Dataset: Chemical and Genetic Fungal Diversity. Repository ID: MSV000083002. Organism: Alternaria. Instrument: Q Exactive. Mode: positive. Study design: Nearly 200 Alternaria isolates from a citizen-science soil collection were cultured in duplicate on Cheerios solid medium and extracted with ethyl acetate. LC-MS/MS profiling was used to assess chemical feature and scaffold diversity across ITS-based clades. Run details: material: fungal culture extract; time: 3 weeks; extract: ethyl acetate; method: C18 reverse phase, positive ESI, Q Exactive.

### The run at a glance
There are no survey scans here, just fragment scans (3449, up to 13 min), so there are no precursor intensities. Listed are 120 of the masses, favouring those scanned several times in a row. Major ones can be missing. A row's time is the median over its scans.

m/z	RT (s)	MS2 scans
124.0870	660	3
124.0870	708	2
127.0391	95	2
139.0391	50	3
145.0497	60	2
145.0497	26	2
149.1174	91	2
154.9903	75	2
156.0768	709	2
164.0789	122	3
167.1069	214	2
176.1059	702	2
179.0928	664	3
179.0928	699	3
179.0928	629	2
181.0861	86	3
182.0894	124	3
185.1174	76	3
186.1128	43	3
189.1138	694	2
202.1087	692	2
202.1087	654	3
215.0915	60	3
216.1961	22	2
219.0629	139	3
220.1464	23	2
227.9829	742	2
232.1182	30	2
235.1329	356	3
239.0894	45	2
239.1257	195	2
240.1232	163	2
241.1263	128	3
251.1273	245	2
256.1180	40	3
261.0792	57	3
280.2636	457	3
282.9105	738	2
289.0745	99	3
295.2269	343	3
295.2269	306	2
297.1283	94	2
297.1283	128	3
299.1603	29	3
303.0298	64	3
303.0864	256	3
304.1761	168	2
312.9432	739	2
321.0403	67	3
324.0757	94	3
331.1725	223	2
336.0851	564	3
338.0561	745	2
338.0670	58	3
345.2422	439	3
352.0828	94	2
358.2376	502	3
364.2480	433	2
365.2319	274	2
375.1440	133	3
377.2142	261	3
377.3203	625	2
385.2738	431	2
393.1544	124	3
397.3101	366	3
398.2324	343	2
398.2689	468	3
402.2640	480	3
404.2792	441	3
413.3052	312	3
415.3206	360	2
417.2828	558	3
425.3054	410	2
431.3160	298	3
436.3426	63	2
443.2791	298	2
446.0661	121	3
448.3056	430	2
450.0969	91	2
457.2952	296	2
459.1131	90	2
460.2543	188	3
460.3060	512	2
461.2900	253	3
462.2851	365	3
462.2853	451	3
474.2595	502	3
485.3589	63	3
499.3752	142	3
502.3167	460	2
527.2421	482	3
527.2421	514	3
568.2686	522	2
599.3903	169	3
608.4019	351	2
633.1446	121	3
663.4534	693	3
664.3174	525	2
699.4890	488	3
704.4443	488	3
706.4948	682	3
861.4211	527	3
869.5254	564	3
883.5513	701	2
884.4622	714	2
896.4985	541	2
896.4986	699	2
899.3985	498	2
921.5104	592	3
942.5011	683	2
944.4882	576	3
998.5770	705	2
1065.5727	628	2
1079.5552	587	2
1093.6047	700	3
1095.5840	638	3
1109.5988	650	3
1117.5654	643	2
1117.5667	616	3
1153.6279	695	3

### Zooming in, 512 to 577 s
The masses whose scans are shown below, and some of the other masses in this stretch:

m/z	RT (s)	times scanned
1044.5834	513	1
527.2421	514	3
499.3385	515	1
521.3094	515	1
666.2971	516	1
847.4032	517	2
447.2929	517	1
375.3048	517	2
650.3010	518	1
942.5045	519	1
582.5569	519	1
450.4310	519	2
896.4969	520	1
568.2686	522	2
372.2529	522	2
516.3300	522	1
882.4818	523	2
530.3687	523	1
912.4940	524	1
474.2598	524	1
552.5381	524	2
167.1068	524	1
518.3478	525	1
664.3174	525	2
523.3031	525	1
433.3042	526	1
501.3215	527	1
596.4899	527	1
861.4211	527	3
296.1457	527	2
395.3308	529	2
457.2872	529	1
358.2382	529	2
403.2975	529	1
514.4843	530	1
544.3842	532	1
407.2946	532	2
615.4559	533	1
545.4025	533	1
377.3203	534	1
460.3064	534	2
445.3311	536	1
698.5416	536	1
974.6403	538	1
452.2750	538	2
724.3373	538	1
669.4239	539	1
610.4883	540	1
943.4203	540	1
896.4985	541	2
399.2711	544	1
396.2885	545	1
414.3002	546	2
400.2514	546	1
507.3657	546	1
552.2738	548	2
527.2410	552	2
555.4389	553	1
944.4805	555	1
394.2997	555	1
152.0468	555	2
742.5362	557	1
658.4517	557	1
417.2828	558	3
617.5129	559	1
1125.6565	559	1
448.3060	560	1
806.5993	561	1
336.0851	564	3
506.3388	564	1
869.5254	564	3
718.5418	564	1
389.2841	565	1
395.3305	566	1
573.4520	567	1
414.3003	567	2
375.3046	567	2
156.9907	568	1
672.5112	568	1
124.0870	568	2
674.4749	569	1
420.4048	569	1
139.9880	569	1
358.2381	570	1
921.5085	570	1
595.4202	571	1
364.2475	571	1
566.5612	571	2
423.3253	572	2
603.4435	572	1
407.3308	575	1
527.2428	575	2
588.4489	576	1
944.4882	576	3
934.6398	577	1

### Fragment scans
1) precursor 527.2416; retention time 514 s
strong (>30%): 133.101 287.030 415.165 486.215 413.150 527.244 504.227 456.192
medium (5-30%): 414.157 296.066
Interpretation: Small ions: 133.101 C10H13+. Tentative formulas, best first: C25H39N2O8S+, score 0.08. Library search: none.

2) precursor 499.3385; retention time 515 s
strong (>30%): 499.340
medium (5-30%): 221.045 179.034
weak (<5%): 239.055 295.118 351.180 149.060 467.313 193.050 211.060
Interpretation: Ion formula probably C29H48NaO5+.

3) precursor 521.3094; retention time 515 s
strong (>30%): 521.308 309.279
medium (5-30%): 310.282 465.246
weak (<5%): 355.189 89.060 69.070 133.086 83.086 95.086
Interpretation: Ion formula probably C27H46NaO8+. This ion alone may not settle the call.
Fragment ions:
- 309.279 C20H37O2+
- 465.246 C23H38NaO8+ loss of C4H8
- 521.308 precursor

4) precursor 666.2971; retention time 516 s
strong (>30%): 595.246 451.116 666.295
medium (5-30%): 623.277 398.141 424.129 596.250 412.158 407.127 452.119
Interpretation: No formula scored well. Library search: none.

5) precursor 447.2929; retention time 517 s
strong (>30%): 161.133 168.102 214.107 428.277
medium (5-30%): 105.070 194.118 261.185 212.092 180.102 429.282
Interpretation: Ion formula probably C26H40NO5+. What was isolated is the M+1 isotope of that ion.

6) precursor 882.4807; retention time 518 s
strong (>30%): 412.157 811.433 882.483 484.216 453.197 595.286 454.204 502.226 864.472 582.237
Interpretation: Precursor loses H2O to 864.472. No formula scored well. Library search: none.

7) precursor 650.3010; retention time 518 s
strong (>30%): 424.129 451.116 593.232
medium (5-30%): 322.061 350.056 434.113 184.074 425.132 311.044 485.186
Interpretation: No formula scored well. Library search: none.

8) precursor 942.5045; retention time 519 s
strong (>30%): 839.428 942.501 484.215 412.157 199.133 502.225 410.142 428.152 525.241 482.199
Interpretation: No formula scored well. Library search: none.

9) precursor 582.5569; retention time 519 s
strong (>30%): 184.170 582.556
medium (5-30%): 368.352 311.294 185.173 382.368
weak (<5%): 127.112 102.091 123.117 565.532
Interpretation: Ion formula probably C35H72N3O3+. A better scan would help confirm this.
Fragment ions:
- 102.091 C5H12NO+
- 123.117 C9H15+
- 127.112 C8H15O+
- 184.170 C11H22NO+
- 311.294 C20H39O2+
- 368.352 C23H46NO2+
- 382.368 C24H48NO2+
- 582.556 precursor

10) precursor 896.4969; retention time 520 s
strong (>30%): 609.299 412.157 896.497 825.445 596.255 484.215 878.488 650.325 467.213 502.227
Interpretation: Precursor loses H2O to 878.488. No formula scored well. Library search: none.

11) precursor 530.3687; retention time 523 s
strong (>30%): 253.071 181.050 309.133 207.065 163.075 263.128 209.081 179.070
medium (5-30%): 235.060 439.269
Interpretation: Ion C28H52NO8+, likely [M+NH4]+ of C28H48O8; structure open.
Fragment ions:
- 163.075 C10H11O2+
- 179.070 C10H11O3+
- 181.050 C9H9O4+
- 207.065 C11H11O4+
- 209.081 C11H13O4+
- 235.060 C12H11O5+
- 253.071 C12H13O6+
- 263.128 C15H19O4+

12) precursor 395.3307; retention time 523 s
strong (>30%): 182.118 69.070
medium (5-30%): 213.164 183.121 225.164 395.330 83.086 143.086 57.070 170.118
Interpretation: Ion formula C28H43O+; adduct and structure open.
Candidates for C28H42O [M+H]+, with the chance of each:
- CC(C)C(C)C=CC(C)C1CC=C2C3=C(CCC21C)C1(C)CCC(O)CC1=CC3 31%
- something else 69%
Fragment ions:
- 57.070 C4H9+
- 69.070 C5H9+
- 83.086 C6H11+
- 143.086 C11H11+
- 213.164 C16H21+
- 225.164 C17H21+
- 395.330 precursor

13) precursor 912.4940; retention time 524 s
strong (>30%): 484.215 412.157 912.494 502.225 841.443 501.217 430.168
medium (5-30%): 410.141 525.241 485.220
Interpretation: No formula scored well. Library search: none.

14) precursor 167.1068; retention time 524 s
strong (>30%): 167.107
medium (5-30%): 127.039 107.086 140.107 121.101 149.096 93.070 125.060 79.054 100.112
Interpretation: Ion formula C10H15O2+; adduct and structure open.
Fragment ions:
- 79.054 C6H7+ loss of C4H8O2
- 93.070 C7H9+ loss of C3H6O2
- 107.086 C8H11+ loss of C2H4O2
- 121.101 C9H13+ loss of CH2O2
- 125.060 C7H9O2+ loss of C3H6
- 149.096 C10H13O+ loss of H2O
- 167.107 precursor

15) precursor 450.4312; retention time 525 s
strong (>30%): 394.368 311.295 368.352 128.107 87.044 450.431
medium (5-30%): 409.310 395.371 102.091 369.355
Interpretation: Ion formula C29H56NO2+; adduct and structure open. A better scan would help confirm this.
Fragment ions:
- 87.044 C4H7O2+
- 102.091 C5H12NO+
- 128.107 C7H14NO+
- 311.295 C20H39O2+
- 368.352 C23H46NO2+ loss of C6H10
- 394.368 C25H48NO2+ loss of C4H8
- 450.431 precursor

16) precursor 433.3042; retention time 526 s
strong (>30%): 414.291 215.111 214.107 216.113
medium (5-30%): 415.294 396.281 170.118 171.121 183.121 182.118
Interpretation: Small ions: 170.118 C9H16NO2+. No formula scored well. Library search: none.

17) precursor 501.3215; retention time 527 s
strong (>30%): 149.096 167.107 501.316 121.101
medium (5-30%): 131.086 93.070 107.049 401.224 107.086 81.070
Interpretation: Ion formula C30H45O6+; adduct and structure open.
Fragment ions:
- 81.070 C6H9+
- 93.070 C7H9+
- 107.049 C7H7O+
- 107.086 C8H11+
- 121.101 C9H13+
- 131.086 C10H11+
- 149.096 C10H13O+
- 167.107 C10H15O2+
- 501.316 precursor

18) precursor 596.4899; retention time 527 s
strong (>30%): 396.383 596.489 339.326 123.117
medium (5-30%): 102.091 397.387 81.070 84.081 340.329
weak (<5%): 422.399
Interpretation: Ion C35H66NO6+, likely [M+H]+ of C35H65NO6; structure open. Class: Fatty Acyls.
Candidates for C35H65NO6 [M+H]+, with the chance of each:
- CCCCCCCCCCCCCCCCCCCC(=O)OCCN1C(C)(C)CC(OC(=O)CCC(=O)O)CC1(C)C (in silico) 15%
- something else 85%
Fragment ions:
- 81.070 C6H9+
- 84.081 C5H10N+
- 102.091 C5H12NO+
- 123.117 C9H15+
- 339.326 C22H43O2+
- 396.383 C25H50NO2+
- 422.399 C27H52NO2+
- 596.489 precursor

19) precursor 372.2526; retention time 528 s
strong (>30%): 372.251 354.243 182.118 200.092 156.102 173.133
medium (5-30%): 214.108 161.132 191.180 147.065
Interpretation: Precursor loses H2O to 354.243. Small ions: 173.133 C13H17+, 161.132 C12H17+, 156.102 C8H14NO2+, 147.065 C6H11O4+. No formula scored well. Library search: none.

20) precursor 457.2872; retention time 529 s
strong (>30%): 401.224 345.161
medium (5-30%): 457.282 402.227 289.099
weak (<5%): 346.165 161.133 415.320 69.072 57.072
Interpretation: Ion formula probably C28H42O3P+. A better scan would help confirm this.
Candidates for C28H41O3P [M+H]+, with the chance of each:
- CC(C)(C)c1cc(C(C)(C)C)c2op(O)oc3c(C(C)(C)C)cc(C(C)(C)C)cc3c2c1 17%
- something else 83%
Fragment ions:
- 161.133 C12H17+
- 289.099 C16H18O3P+
- 345.161 C20H26O3P+
- 401.224 C24H34O3P+ loss of C4H8
- 457.282 precursor

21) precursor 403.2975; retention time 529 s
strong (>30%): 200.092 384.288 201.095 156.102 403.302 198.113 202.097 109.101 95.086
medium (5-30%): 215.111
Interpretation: Ion formula probably C27H40NaO+. This ion alone may not settle the call. Much of the strong signal is not assigned to this ion.

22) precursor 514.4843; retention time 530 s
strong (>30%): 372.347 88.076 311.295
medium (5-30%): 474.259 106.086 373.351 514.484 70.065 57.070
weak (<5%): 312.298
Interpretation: Tentative formulas, best first: C31H64NO4+, score 0.55. If C31H64NO4+: fragments: 372.347 C22H46NO3+, 311.295 C20H39O2+, 57.070 C4H9+. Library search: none.

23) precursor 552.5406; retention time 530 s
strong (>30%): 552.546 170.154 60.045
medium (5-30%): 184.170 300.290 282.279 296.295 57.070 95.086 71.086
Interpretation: Small ions: 170.154 C10H20NO+, 95.086 C7H11+, 71.086 C5H11+, 60.045 C2H6NO+, 57.070 C4H9+. No formula scored well. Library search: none.

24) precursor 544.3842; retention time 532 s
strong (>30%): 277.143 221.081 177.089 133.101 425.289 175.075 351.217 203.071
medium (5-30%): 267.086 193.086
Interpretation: Ion formula probably C29H54NO8+.
Fragment ions:
- 133.101 C10H13+
- 175.075 C11H11O2+
- 193.086 C11H13O3+
- 203.071 C12H11O3+
- 221.081 C12H13O4+
- 267.086 C13H15O6+
- 277.143 C16H21O4+
- 425.289 C24H41O6+

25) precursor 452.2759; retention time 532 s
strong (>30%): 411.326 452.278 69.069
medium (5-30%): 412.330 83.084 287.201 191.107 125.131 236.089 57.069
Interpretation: Ion formula probably C26H39NNaO4+. This ion alone may not settle the call. Much of the strong signal is not assigned to this ion.

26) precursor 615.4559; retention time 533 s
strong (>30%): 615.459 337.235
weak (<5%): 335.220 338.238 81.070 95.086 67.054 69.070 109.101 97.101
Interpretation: Small ions: 95.086 C7H11+, 81.070 C6H9+, 67.054 C5H7+. No formula scored well. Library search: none.

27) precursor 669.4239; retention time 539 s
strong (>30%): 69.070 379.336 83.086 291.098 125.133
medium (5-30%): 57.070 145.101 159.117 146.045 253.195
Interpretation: Small ions: 159.117 C12H15+, 146.045 C5H8NO4+, 145.101 C11H13+, 125.133 C9H17+, 83.086 C6H11+, 69.070 C5H9+, 57.070 C4H9+. Tentative formulas, best first: C35H62N2O8P+, score 0.11. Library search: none.

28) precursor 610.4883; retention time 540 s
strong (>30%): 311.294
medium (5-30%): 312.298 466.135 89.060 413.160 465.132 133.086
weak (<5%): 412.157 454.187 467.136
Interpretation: Ion C32H68NO9+, likely [M+NH4]+ of C32H64O9; structure open.
Candidates for C32H64O9 [M+NH4]+, with the chance of each:
- CCCCCCCCCCCCCCCCCC(=O)OCCOCCOCCOCCOCCOCCOCCO 49%
- something else 51%
Fragment ions:
- 311.294 C20H39O2+

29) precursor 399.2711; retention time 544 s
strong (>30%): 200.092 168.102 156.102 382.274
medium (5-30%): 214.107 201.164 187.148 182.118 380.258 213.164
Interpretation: Small ions: 156.102 C8H14NO2+. No formula scored well. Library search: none.

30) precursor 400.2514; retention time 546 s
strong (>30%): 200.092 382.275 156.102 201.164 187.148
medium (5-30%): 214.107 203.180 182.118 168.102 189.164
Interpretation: Small ions: 156.102 C8H14NO2+. No formula scored well. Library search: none.

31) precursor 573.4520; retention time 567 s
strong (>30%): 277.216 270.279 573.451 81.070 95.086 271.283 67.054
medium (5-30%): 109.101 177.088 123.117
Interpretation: Ion formula probably C36H61O5+. This ion alone may not settle the call.
Fragment ions:
- 67.054 C5H7+
- 81.070 C6H9+
- 95.086 C7H11+
- 109.101 C8H13+
- 123.117 C9H15+
- 277.216 C18H29O2+
- 573.451 precursor

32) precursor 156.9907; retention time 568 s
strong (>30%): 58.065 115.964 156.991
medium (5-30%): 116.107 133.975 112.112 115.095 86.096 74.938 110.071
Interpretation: No formula scored well. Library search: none.

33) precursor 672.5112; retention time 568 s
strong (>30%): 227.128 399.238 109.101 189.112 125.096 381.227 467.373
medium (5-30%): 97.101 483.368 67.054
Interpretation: Small ions: 125.096 C8H13O+, 109.101 C8H13+, 97.101 C7H13+, 67.054 C5H7+. No formula scored well. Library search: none.

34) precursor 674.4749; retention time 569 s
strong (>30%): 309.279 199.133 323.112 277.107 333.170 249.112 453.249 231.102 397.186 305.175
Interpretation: Tentative formulas, best first: C36H69NO8P+, score 0.60. If right, neutral C36H68NO8P, [M+H]+. If C36H69NO8P+: fragment formulas: 333.170 C19H25O5+, 309.279 C20H37O2+, 305.175 C18H25O4+, 277.107 C15H17O5+, 249.112 C14H17O4+, 231.102 C14H15O3+, 199.133 C11H19O3+. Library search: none.

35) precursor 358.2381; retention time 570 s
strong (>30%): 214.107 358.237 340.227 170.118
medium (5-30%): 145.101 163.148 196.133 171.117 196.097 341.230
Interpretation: Precursor loses H2O to 340.227. Small ions: 171.117 C13H15+, 170.118 C9H16NO2+, 163.148 C12H19+, 145.101 C11H13+. No formula scored well. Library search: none.

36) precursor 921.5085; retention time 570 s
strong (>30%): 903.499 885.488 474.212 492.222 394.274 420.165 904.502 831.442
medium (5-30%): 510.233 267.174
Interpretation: Precursor loses H2O to 903.499, 2 H2O to 885.488. No formula scored well. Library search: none.

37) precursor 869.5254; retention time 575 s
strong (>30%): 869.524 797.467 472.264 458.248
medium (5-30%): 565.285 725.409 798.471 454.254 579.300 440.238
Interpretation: No formula scored well. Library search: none.

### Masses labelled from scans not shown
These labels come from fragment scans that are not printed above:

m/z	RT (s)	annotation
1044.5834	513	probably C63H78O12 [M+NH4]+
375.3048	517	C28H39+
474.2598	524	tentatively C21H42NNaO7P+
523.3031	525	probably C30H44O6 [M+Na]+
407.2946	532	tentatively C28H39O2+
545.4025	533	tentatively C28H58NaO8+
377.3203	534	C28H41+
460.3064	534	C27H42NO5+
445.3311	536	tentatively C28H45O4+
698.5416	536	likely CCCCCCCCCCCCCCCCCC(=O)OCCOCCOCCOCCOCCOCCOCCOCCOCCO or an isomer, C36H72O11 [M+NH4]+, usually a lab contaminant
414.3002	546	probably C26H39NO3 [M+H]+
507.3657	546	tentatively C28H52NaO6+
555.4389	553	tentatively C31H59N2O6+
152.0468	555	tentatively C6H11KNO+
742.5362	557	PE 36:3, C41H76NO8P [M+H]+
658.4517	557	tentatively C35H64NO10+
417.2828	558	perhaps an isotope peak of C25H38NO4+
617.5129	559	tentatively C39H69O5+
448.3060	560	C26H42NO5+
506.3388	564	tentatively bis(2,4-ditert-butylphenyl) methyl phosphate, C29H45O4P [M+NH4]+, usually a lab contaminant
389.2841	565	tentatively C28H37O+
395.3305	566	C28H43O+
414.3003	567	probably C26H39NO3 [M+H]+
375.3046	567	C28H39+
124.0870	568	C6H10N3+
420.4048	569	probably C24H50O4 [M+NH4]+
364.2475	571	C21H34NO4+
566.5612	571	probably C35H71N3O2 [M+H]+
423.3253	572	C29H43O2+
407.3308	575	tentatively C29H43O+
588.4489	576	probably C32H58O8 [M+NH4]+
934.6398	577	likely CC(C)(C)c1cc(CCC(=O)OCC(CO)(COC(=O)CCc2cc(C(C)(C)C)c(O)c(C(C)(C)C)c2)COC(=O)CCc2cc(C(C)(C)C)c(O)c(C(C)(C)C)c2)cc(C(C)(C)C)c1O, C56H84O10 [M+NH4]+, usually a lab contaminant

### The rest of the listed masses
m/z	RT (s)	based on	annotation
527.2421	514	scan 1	unassigned
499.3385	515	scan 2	tentatively C29H48NaO5+
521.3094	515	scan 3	tentatively C27H46NaO8+
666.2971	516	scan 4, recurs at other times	unassigned (perhaps background, or a peak's tail)
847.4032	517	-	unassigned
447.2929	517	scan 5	perhaps an isotope peak of C26H40NO5+
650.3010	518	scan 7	unassigned
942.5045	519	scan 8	unassigned
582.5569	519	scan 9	tentatively C35H72N3O3+
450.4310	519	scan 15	probably C29H56NO2+
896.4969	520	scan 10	unassigned
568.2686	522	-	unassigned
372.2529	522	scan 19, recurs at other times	unassigned (perhaps background, or a peak's tail)
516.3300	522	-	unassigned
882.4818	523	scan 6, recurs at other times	unassigned (perhaps background, or a peak's tail)
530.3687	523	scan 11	probably C28H48O8 [M+NH4]+
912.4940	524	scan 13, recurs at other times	unassigned (perhaps background, or a peak's tail)
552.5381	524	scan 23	unassigned
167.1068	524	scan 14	C10H15O2+
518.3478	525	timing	probably [M+NH4]+ of the molecule that gives 523.3031 (C30H44O6)
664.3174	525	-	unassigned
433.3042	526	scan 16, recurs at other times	unassigned (perhaps background, or a peak's tail)
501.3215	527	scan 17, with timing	probably [M+H]+ of the molecule that gives 523.3031 (C30H44O6)
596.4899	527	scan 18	probably C35H65NO6 [M+H]+
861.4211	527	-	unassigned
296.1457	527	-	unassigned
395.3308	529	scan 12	C28H43O+
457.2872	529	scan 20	tentatively C28H42O3P+
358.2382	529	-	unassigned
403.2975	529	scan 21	tentatively C27H40NaO+ (the spectrum may be mixed)
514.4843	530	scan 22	unassigned
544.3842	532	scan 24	tentatively C29H54NO8+
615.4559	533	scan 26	unassigned
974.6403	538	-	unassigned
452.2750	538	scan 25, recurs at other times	tentatively C26H39NNaO4+ (the spectrum may be mixed) (perhaps background, or a peak's tail)
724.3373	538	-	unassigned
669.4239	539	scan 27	unassigned
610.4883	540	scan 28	probably C32H64O9 [M+NH4]+
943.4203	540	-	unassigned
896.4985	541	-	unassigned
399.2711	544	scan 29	unassigned
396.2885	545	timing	probably [M+H-H2O]+ of the molecule that gives 414.3002 (C26H39NO3)
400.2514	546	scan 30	unassigned
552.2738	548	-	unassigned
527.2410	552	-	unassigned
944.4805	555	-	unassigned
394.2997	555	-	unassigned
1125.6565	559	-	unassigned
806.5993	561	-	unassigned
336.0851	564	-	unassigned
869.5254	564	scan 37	unassigned
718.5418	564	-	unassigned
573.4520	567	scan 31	tentatively C36H61O5+
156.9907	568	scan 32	unassigned
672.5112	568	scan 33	unassigned
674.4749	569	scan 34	unassigned
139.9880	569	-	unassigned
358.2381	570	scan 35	unassigned
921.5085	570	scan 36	unassigned
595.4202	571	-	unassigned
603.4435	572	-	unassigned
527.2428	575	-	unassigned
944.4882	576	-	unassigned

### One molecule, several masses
- At 525 s, 3 masses probably come from one molecule, C30H44O6: 523.3031 [M+Na]+, 501.3215 [M+H]+ and 518.3478 [M+NH4]+.
- At 546 s, 2 masses probably come from one molecule, C26H39NO3: 414.3002 [M+H]+ and 396.2885 [M+H-H2O]+.